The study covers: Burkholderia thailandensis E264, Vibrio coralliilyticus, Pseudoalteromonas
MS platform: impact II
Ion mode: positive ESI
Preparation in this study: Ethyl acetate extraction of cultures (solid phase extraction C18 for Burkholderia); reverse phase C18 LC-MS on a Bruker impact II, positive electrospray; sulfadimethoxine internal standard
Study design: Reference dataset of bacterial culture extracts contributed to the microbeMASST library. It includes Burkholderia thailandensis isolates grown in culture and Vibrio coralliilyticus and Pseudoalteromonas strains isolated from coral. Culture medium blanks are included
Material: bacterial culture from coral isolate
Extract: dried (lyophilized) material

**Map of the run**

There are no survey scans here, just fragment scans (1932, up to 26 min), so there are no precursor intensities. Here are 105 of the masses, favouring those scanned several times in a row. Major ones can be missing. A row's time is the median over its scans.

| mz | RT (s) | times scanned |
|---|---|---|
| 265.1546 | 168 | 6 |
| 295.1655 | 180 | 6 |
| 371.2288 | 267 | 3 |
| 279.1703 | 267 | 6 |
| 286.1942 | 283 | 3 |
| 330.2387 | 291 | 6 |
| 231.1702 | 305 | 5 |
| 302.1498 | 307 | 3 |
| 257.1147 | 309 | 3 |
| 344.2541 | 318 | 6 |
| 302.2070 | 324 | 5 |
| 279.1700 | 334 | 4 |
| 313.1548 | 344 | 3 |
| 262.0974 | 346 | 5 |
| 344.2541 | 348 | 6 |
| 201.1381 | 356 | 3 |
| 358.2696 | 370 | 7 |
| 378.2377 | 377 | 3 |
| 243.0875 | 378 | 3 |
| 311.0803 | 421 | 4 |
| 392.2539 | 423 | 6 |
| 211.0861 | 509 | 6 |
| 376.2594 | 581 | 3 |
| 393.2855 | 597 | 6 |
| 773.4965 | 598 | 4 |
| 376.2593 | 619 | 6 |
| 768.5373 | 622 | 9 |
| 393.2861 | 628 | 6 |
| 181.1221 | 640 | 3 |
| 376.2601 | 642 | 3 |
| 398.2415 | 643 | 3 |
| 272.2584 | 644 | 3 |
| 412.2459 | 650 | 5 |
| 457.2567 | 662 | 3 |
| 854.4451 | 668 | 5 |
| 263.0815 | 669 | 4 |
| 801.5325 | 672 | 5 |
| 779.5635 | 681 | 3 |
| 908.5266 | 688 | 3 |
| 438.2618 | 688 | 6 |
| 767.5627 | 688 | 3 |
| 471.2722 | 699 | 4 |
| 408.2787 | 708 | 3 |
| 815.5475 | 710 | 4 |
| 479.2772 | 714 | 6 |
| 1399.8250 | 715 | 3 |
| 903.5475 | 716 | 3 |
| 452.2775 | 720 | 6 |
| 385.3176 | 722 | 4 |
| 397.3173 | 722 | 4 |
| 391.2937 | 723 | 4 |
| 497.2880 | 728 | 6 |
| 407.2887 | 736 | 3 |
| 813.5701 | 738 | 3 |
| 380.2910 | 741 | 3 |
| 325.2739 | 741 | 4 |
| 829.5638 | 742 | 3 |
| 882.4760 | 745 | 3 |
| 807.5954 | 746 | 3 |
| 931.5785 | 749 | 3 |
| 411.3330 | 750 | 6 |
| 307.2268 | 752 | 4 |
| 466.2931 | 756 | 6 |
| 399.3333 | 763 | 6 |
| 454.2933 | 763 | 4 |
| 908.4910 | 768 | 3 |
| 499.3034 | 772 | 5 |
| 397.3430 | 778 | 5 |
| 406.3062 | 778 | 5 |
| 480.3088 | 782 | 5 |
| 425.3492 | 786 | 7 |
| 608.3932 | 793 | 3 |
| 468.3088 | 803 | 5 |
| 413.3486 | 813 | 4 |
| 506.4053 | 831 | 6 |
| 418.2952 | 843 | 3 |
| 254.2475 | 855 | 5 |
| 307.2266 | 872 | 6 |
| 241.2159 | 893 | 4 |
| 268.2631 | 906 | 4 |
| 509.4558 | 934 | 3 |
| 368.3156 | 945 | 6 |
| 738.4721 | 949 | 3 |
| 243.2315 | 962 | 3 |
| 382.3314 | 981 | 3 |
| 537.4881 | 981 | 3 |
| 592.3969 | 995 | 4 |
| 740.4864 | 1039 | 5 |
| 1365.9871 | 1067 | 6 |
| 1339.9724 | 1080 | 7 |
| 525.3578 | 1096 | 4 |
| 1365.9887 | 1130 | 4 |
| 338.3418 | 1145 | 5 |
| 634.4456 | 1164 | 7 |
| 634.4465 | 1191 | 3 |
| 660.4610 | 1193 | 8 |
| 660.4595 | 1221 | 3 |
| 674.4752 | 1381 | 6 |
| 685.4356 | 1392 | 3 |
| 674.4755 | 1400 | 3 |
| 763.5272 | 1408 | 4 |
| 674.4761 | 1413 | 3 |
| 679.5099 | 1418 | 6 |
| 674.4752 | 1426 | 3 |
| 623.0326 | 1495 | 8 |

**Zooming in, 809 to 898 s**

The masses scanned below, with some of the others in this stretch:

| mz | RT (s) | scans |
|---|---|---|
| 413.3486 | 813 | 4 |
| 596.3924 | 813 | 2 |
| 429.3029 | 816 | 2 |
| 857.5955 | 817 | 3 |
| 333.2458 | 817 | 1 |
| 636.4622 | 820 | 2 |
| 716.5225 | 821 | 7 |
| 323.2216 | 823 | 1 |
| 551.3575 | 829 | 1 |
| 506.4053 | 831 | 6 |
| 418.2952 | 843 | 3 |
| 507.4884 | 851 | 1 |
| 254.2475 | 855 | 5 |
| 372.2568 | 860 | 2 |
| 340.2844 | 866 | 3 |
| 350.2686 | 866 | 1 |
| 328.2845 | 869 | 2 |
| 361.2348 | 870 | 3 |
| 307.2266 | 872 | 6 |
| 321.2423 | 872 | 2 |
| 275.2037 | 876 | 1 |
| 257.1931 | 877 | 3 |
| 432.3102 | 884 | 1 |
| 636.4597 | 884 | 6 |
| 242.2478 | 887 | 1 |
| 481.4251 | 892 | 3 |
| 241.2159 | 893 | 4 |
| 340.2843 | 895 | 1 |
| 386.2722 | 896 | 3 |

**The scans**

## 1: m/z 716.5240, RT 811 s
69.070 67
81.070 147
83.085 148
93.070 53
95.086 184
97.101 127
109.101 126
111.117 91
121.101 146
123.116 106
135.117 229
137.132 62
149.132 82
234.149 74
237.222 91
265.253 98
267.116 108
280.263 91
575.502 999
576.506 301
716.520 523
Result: Level 3: PE 34:2 | C39H74NO8P | [M+H]+.
Fragment ions: 69.070 C5H9+; 81.070 C6H9+; 83.085 C6H11+; 93.070 C7H9+; 95.086 C7H11+; 97.101 C7H13+; 109.101 C8H13+; 111.117 C8H15+; 121.101 C9H13+; 123.116 C9H15+; 135.117 C10H15+; 137.132 C10H17+; 149.132 C11H17+; 234.149 C14H20NO2+; 237.222 C16H29O+; 265.253 C18H33O+; 280.263 C18H34NO+; 575.502 C37H67O4+ loss of C2H8NO4P; 716.520 precursor

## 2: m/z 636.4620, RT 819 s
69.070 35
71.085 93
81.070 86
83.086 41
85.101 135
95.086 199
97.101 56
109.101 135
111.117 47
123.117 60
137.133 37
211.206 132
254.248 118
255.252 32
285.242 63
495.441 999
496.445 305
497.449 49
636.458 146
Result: [M+H]+ of PE 28:0, C33H66NO8P (rule-based lipid annotation).
Fragment ions: 71.085 C5H11+; 81.070 C6H9+; 83.086 C6H11+; 85.101 C6H13+; 95.086 C7H11+; 97.101 C7H13+; 109.101 C8H13+; 111.117 C8H15+; 123.117 C9H15+; 211.206 C14H27O+; 254.248 C16H32NO+; 285.242 C17H33O3+; 495.441 C31H59O4+ loss of C2H8NO4P; 636.458 precursor

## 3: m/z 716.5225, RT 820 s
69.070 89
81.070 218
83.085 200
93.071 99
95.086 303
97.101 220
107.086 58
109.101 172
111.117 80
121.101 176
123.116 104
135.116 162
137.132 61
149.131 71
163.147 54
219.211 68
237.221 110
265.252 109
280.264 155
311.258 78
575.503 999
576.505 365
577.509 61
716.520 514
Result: PE 34:2, C39H74NO8P, [M+H]+; phosphatidylethanolamine by its class-specific fragments.
Fragment ions: 69.070 C5H9+; 81.070 C6H9+; 83.085 C6H11+; 93.071 C7H9+; 95.086 C7H11+; 97.101 C7H13+; 107.086 C8H11+; 109.101 C8H13+; 111.117 C8H15+; 121.101 C9H13+; 123.116 C9H15+; 135.116 C10H15+; 137.132 C10H17+; 163.147 C12H19+; 219.211 C16H27+; 237.221 C16H29O+; 265.252 C18H33O+; 280.264 C18H34NO+; 311.258 C19H35O3+; 575.503 C37H67O4+ loss of C2H8NO4P; 716.520 precursor

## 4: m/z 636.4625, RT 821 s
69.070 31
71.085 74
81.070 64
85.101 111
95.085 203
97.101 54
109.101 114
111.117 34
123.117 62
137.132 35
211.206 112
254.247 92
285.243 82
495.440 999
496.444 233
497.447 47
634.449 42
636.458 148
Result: Lipid: PE 28:0 (C33H66NO8P, [M+H]+).
Fragment ions: 71.085 C5H11+; 81.070 C6H9+; 85.101 C6H13+; 95.085 C7H11+; 97.101 C7H13+; 109.101 C8H13+; 123.117 C9H15+; 211.206 C14H27O+; 254.247 C16H32NO+; 285.243 C17H33O3+; 495.440 C31H59O4+ loss of C2H8NO4P; 636.458 precursor

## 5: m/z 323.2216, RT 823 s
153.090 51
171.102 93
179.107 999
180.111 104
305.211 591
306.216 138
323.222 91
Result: Tentative composition C19H31O4+.
Fragment ions: 153.090 C9H13O2+ loss of C10H18O2; 171.102 C9H15O3+ loss of C10H16O; 179.107 C11H15O2+ loss of C8H16O2; 305.211 C19H29O3+ loss of H2O; 323.222 precursor

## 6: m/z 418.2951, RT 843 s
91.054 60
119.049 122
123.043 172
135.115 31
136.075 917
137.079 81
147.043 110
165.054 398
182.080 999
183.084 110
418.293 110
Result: C25H40NO4+; most likely C25H39NO4 as [M+H]+. No structure assigned. Likely class: Carboxylic acids and derivatives.
Fragment ions: 91.054 C7H7+; 119.049 C8H7O+; 123.043 C7H7O2+; 136.075 C8H10NO+; 147.043 C9H7O2+; 165.054 C9H9O3+; 182.080 C9H12NO3+; 418.293 precursor

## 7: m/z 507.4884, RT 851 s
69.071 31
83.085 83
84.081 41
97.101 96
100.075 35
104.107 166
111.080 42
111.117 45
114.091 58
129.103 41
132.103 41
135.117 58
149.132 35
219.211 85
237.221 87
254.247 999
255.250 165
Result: The ion is C32H63N2O2+.
Fragment ions: 83.085 C6H11+; 84.081 C5H10N+; 97.101 C7H13+; 104.107 C5H14NO+; 111.080 C7H11O+; 111.117 C8H15+; 114.091 C6H12NO+; 129.103 C6H13N2O+; 132.103 C6H14NO2+; 135.117 C10H15+; 219.211 C16H27+; 237.221 C16H29O+; 254.247 C16H32NO+

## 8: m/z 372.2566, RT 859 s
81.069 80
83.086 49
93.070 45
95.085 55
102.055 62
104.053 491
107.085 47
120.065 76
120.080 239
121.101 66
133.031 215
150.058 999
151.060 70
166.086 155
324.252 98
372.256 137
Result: C20H38NO3S+; most likely C20H37NO3S as [M+H]+. No structure assigned. Likely class: Carboxylic acids and derivatives.
Fragment ions: 81.069 C6H9+; 83.086 C6H11+; 93.070 C7H9+; 95.085 C7H11+; 102.055 C4H8NO2+; 104.053 C4H10NS+; 107.085 C8H11+; 120.065 C4H10NO3+; 120.080 C8H10N+; 121.101 C9H13+; 133.031 C5H9O2S+; 150.058 C5H12NO2S+; 166.086 C9H12NO2+; 324.252 C19H34NO3+ loss of CH4S; 372.256 precursor

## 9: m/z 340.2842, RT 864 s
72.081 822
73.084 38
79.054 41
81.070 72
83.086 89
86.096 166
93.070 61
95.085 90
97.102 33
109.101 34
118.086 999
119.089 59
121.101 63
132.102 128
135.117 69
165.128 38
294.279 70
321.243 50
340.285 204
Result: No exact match. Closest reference: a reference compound, CCCCCCCCCCCCCC(=O)NC(CCC)C(=O)O ([M+H]+ 328.2846), shifted by +12.0000 (+C). Likely C20H37NO3, observed as [M+H]+. Treat the relationship as a lead only.
Fragment ions: 72.081 C4H10N+; 79.054 C6H7+; 81.070 C6H9+; 83.086 C6H11+; 86.096 C5H12N+; 93.070 C7H9+; 95.085 C7H11+; 97.102 C7H13+; 109.101 C8H13+; 118.086 C5H12NO2+; 121.101 C9H13+; 132.102 C6H14NO2+; 135.117 C10H15+; 294.279 C19H36NO+ loss of CH2O2; 340.285 precursor

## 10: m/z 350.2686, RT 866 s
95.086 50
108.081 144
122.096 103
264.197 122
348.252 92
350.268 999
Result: The ion is C21H36NO3+.
Fragment ions: 95.086 C7H11+; 108.081 C7H10N+; 122.096 C8H12N+; 264.197 C16H26NO2+ loss of C5H10O; 350.268 precursor
Ranked candidates for C21H35NO3 [M+H]+: 3-(4-dodecanoyl-3,5-dimethyl-1H-pyrrol-2-yl)propanoic acid, CCCCCCCCCCCC(=O)c1c(C)[nH]c(CCC(=O)O)c1C, p=0.23; CC12CCC3C(CCC4CC(=NOCCO)CCC43C)C1CCC2O, p=0.08; 2-(4-dodecanoyl-1,3,5-trimethylpyrrol-2-yl)acetic acid, CCCCCCCCCCCC(=O)c1c(C)c(CC(=O)O)n(C)c1C, p=0.07; something else, p=0.62

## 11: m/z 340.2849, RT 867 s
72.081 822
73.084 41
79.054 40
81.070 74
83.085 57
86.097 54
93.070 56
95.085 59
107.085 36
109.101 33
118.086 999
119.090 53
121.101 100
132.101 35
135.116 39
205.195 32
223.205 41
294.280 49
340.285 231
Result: C20H38NO3+; most likely C20H37NO3 as [M+H]+. No structure assigned. Likely class: Carboxylic acids and derivatives.
Fragment ions: 72.081 C4H10N+; 81.070 C6H9+; 83.085 C6H11+; 86.097 C5H12N+; 93.070 C7H9+; 95.085 C7H11+; 118.086 C5H12NO2+; 121.101 C9H13+; 223.205 C15H27O+ loss of C5H11NO2; 294.280 C19H36NO+ loss of CH2O2; 340.285 precursor

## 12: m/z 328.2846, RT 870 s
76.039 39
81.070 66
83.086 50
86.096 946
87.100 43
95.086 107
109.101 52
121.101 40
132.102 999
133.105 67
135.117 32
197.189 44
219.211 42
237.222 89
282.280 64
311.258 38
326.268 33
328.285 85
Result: Level 2: C19H37NO3 | [M+H]+ | CCCCCCCCCCCCC(=O)NC(CC(C)C)C(=O)O Chain, branch and double-bond positions are not determined.
Fragment ions: 81.070 C6H9+; 86.096 C5H12N+; 95.086 C7H11+; 109.101 C8H13+; 132.102 C6H14NO2+ loss of C13H24O; 197.189 C13H25O+ loss of C6H13NO2; 328.285 precursor

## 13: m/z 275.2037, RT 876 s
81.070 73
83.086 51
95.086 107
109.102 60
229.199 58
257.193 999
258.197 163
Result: The ion is C15H31O2S+.
Fragment ions: 81.070 C6H9+; 83.086 C6H11+ loss of C9H20O2S; 95.086 C7H11+; 109.102 C8H13+; 229.199 C14H29S+ loss of CH2O2; 257.193 C15H29OS+ loss of H2O

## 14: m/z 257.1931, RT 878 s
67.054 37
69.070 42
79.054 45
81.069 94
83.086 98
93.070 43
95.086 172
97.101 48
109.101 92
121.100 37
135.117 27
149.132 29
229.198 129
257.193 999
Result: The ion is C15H29OS+. Another ion of the same compound would help confirm this.
Fragment ions: 67.054 C5H7+ loss of C10H22OS; 69.070 C5H9+ loss of C10H20OS; 79.054 C6H7+; 81.069 C6H9+ loss of C9H20OS; 83.086 C6H11+ loss of C9H18OS; 93.070 C7H9+; 95.086 C7H11+ loss of C8H18OS; 97.101 C7H13+ loss of C8H16OS; 109.101 C8H13+ loss of C7H16OS; 121.100 C9H13+; 135.117 C10H15+; 149.132 C11H17+; 229.198 C14H29S+ loss of CO; 257.193 precursor

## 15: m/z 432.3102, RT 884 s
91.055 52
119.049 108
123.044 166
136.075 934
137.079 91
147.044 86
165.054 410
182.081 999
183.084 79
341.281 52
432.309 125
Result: Probably FA 17:1 amide of tyrosine, C26H41NO4, as [M+H]+.
Fragment ions: 91.055 C7H7+; 119.049 C8H7O+; 123.044 C7H7O2+; 136.075 C8H10NO+; 147.044 C9H7O2+; 165.054 C9H9O3+; 182.081 C9H12NO3+; 432.309 precursor

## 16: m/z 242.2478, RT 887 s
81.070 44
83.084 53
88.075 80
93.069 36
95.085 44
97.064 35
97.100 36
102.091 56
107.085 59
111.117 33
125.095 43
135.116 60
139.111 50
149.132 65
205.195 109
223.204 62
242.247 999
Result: Tentative composition C15H32NO+.

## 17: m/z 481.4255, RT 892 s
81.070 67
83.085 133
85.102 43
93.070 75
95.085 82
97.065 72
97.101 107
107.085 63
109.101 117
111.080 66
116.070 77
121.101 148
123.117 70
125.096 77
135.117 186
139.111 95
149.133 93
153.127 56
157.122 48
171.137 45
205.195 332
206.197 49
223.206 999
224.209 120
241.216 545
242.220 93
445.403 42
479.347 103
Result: The ion is C30H57O4+.
Fragment ions: 81.070 C6H9+; 83.085 C6H11+; 85.102 C6H13+; 93.070 C7H9+; 95.085 C7H11+; 97.065 C6H9O+; 97.101 C7H13+; 107.085 C8H11+; 109.101 C8H13+; 111.080 C7H11O+; 121.101 C9H13+; 123.117 C9H15+; 125.096 C8H13O+; 135.117 C10H15+; 139.111 C9H15O+; 149.133 C11H17+; 153.127 C10H17O+; 157.122 C9H17O2+; 171.137 C10H19O2+; 205.195 C15H25+; 223.206 C15H27O+; 241.216 C15H29O2+; 445.403 C30H53O2+ loss of 2 H2O

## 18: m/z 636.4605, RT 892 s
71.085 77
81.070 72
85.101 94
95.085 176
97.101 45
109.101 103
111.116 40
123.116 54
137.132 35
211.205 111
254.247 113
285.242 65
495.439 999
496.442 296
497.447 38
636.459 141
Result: PE 28:0, C33H66NO8P, [M+H]+; phosphatidylethanolamine by its class-specific fragments.
Fragment ions: 71.085 C5H11+; 81.070 C6H9+; 85.101 C6H13+; 95.085 C7H11+; 97.101 C7H13+; 109.101 C8H13+; 123.116 C9H15+; 211.205 C14H27O+; 254.247 C16H32NO+; 285.242 C17H33O3+; 495.439 C31H59O4+ loss of C2H8NO4P; 636.459 precursor

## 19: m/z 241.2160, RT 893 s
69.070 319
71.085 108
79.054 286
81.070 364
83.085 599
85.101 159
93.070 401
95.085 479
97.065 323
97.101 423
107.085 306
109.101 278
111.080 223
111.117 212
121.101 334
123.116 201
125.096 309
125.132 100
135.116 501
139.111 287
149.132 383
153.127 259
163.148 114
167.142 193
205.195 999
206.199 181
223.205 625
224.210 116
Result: Level 3: related to FA 14:1, with +CH2 (+14.0157 Da). Likely C15H28O2, observed as [M+H]+. Likely change: one more CH2 (methylated form or homolog). The formula is firmer than the structure.
Fragment ions: 69.070 C5H9+ loss of C10H20O2; 71.085 C5H11+ loss of C10H18O2; 79.054 C6H7+; 81.070 C6H9+ loss of C9H20O2; 83.085 C6H11+ loss of C9H18O2; 85.101 C6H13+ loss of C9H16O2; 93.070 C7H9+; 95.085 C7H11+ loss of C8H18O2; 97.065 C6H9O+ loss of C9H20O; 97.101 C7H13+ loss of C8H16O2; 107.085 C8H11+; 109.101 C8H13+ loss of C7H16O2; 111.080 C7H11O+ loss of C8H18O; 111.117 C8H15+ loss of C7H14O2; 121.101 C9H13+; 123.116 C9H15+ loss of C6H14O2; 125.096 C8H13O+ loss of C7H16O; 125.132 C9H17+ loss of C6H12O2; 139.111 C9H15O+ loss of C6H14O; 153.127 C10H17O+ loss of C5H12O; 163.148 C12H19+; 167.142 C11H19O+ loss of C4H10O; 205.195 C15H25+ loss of 2 H2O; 223.205 C15H27O+ loss of H2O

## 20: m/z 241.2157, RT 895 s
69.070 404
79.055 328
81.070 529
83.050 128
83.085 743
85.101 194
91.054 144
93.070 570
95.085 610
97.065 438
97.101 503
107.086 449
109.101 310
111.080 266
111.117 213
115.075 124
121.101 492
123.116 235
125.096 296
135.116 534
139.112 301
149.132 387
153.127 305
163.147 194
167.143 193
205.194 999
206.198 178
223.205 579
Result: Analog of Lactobacillic acid (CCCCCCC1CC1CCCCCCCCCC(=O)O); mass difference -56.0626, -C4H8. Likely C15H28O2, observed as [M+H]+. The link is tentative.
Fragment ions: 69.070 C5H9+ loss of C10H20O2; 79.055 C6H7+; 81.070 C6H9+ loss of C9H20O2; 83.050 C5H7O+ loss of C10H22O; 83.085 C6H11+ loss of C9H18O2; 85.101 C6H13+ loss of C9H16O2; 93.070 C7H9+; 95.085 C7H11+ loss of C8H18O2; 97.065 C6H9O+ loss of C9H20O; 97.101 C7H13+ loss of C8H16O2; 107.086 C8H11+; 109.101 C8H13+ loss of C7H16O2; 111.080 C7H11O+ loss of C8H18O; 111.117 C8H15+ loss of C7H14O2; 115.075 C6H11O2+ loss of C9H18; 121.101 C9H13+; 123.116 C9H15+ loss of C6H14O2; 125.096 C8H13O+ loss of C7H16O; 139.112 C9H15O+ loss of C6H14O; 153.127 C10H17O+ loss of C5H12O; 163.147 C12H19+; 167.143 C11H19O+ loss of C4H10O; 205.194 C15H25+ loss of 2 H2O; 223.205 C15H27O+ loss of H2O

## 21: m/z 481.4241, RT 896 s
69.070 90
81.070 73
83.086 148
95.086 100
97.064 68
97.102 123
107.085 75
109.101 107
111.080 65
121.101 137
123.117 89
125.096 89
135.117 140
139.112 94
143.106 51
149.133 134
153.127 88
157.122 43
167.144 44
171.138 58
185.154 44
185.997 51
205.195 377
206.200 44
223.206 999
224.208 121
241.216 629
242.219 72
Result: Appears at about the same time as scan 19, and the two masses fit one molecule, C15H28O2, as [M+H]+ there and [2M+H]+ here. So this ion is probably C30H57O4+.
Fragment ions: 69.070 C5H9+; 81.070 C6H9+; 83.086 C6H11+; 95.086 C7H11+; 97.064 C6H9O+; 97.102 C7H13+; 107.085 C8H11+; 109.101 C8H13+; 111.080 C7H11O+; 121.101 C9H13+; 123.117 C9H15+; 125.096 C8H13O+; 135.117 C10H15+; 139.112 C9H15O+; 143.106 C8H15O2+; 149.133 C11H17+; 153.127 C10H17O+; 157.122 C9H17O2+; 167.144 C11H19O+; 171.138 C10H19O2+; 185.154 C11H21O2+; 205.195 C15H25+; 223.206 C15H27O+; 241.216 C15H29O2+

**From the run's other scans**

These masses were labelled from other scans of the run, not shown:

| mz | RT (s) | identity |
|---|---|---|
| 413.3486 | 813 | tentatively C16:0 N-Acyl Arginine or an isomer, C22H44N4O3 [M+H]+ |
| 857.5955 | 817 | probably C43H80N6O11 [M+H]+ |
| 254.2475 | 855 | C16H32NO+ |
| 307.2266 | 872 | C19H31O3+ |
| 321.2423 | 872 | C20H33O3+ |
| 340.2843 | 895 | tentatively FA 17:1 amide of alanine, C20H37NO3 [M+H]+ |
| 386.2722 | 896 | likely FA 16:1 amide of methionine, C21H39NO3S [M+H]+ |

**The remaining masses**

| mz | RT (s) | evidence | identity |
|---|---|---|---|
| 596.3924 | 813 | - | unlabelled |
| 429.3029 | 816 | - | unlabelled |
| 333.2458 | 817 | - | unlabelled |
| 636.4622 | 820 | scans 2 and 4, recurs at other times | PE 28:0, C33H66NO8P [M+H]+ (perhaps background, or a peak's tail) |
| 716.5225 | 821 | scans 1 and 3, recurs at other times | PE 34:2, C39H74NO8P [M+H]+ (perhaps background, or a peak's tail) |
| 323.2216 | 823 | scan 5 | tentatively C19H31O4+ |
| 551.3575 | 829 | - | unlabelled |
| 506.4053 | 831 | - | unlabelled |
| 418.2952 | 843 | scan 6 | probably C25H39NO4 [M+H]+ |
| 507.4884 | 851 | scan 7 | C32H63N2O2+ |
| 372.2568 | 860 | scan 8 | probably C20H37NO3S [M+H]+ |
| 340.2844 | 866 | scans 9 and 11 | probably C20H37NO3 [M+H]+ |
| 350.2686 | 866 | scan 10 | C21H36NO3+ |
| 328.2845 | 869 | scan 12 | putatively CCCCCCCCCCCCC(=O)NC(CC(C)C)C(=O)O or an isomer, C19H37NO3 [M+H]+ |
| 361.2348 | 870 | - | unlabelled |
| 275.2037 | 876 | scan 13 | C15H31O2S+ |
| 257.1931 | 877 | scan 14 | probably C15H29OS+ |
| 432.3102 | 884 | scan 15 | likely FA 17:1 amide of tyrosine, C26H41NO4 [M+H]+ |
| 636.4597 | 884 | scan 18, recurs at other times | PE 28:0, C33H66NO8P [M+H]+ (perhaps background, or a peak's tail) |
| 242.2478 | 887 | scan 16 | tentatively C15H32NO+ |
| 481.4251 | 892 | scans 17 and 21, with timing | probably [2M+H]+ of the molecule that gives 241.2159 (C15H28O2) |
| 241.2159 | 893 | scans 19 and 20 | probably C15H28O2 [M+H]+ |

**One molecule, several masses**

- At 893 s, 2 masses probably come from one molecule, C15H28O2: 241.2159 [M+H]+ and 481.4251 [2M+H]+.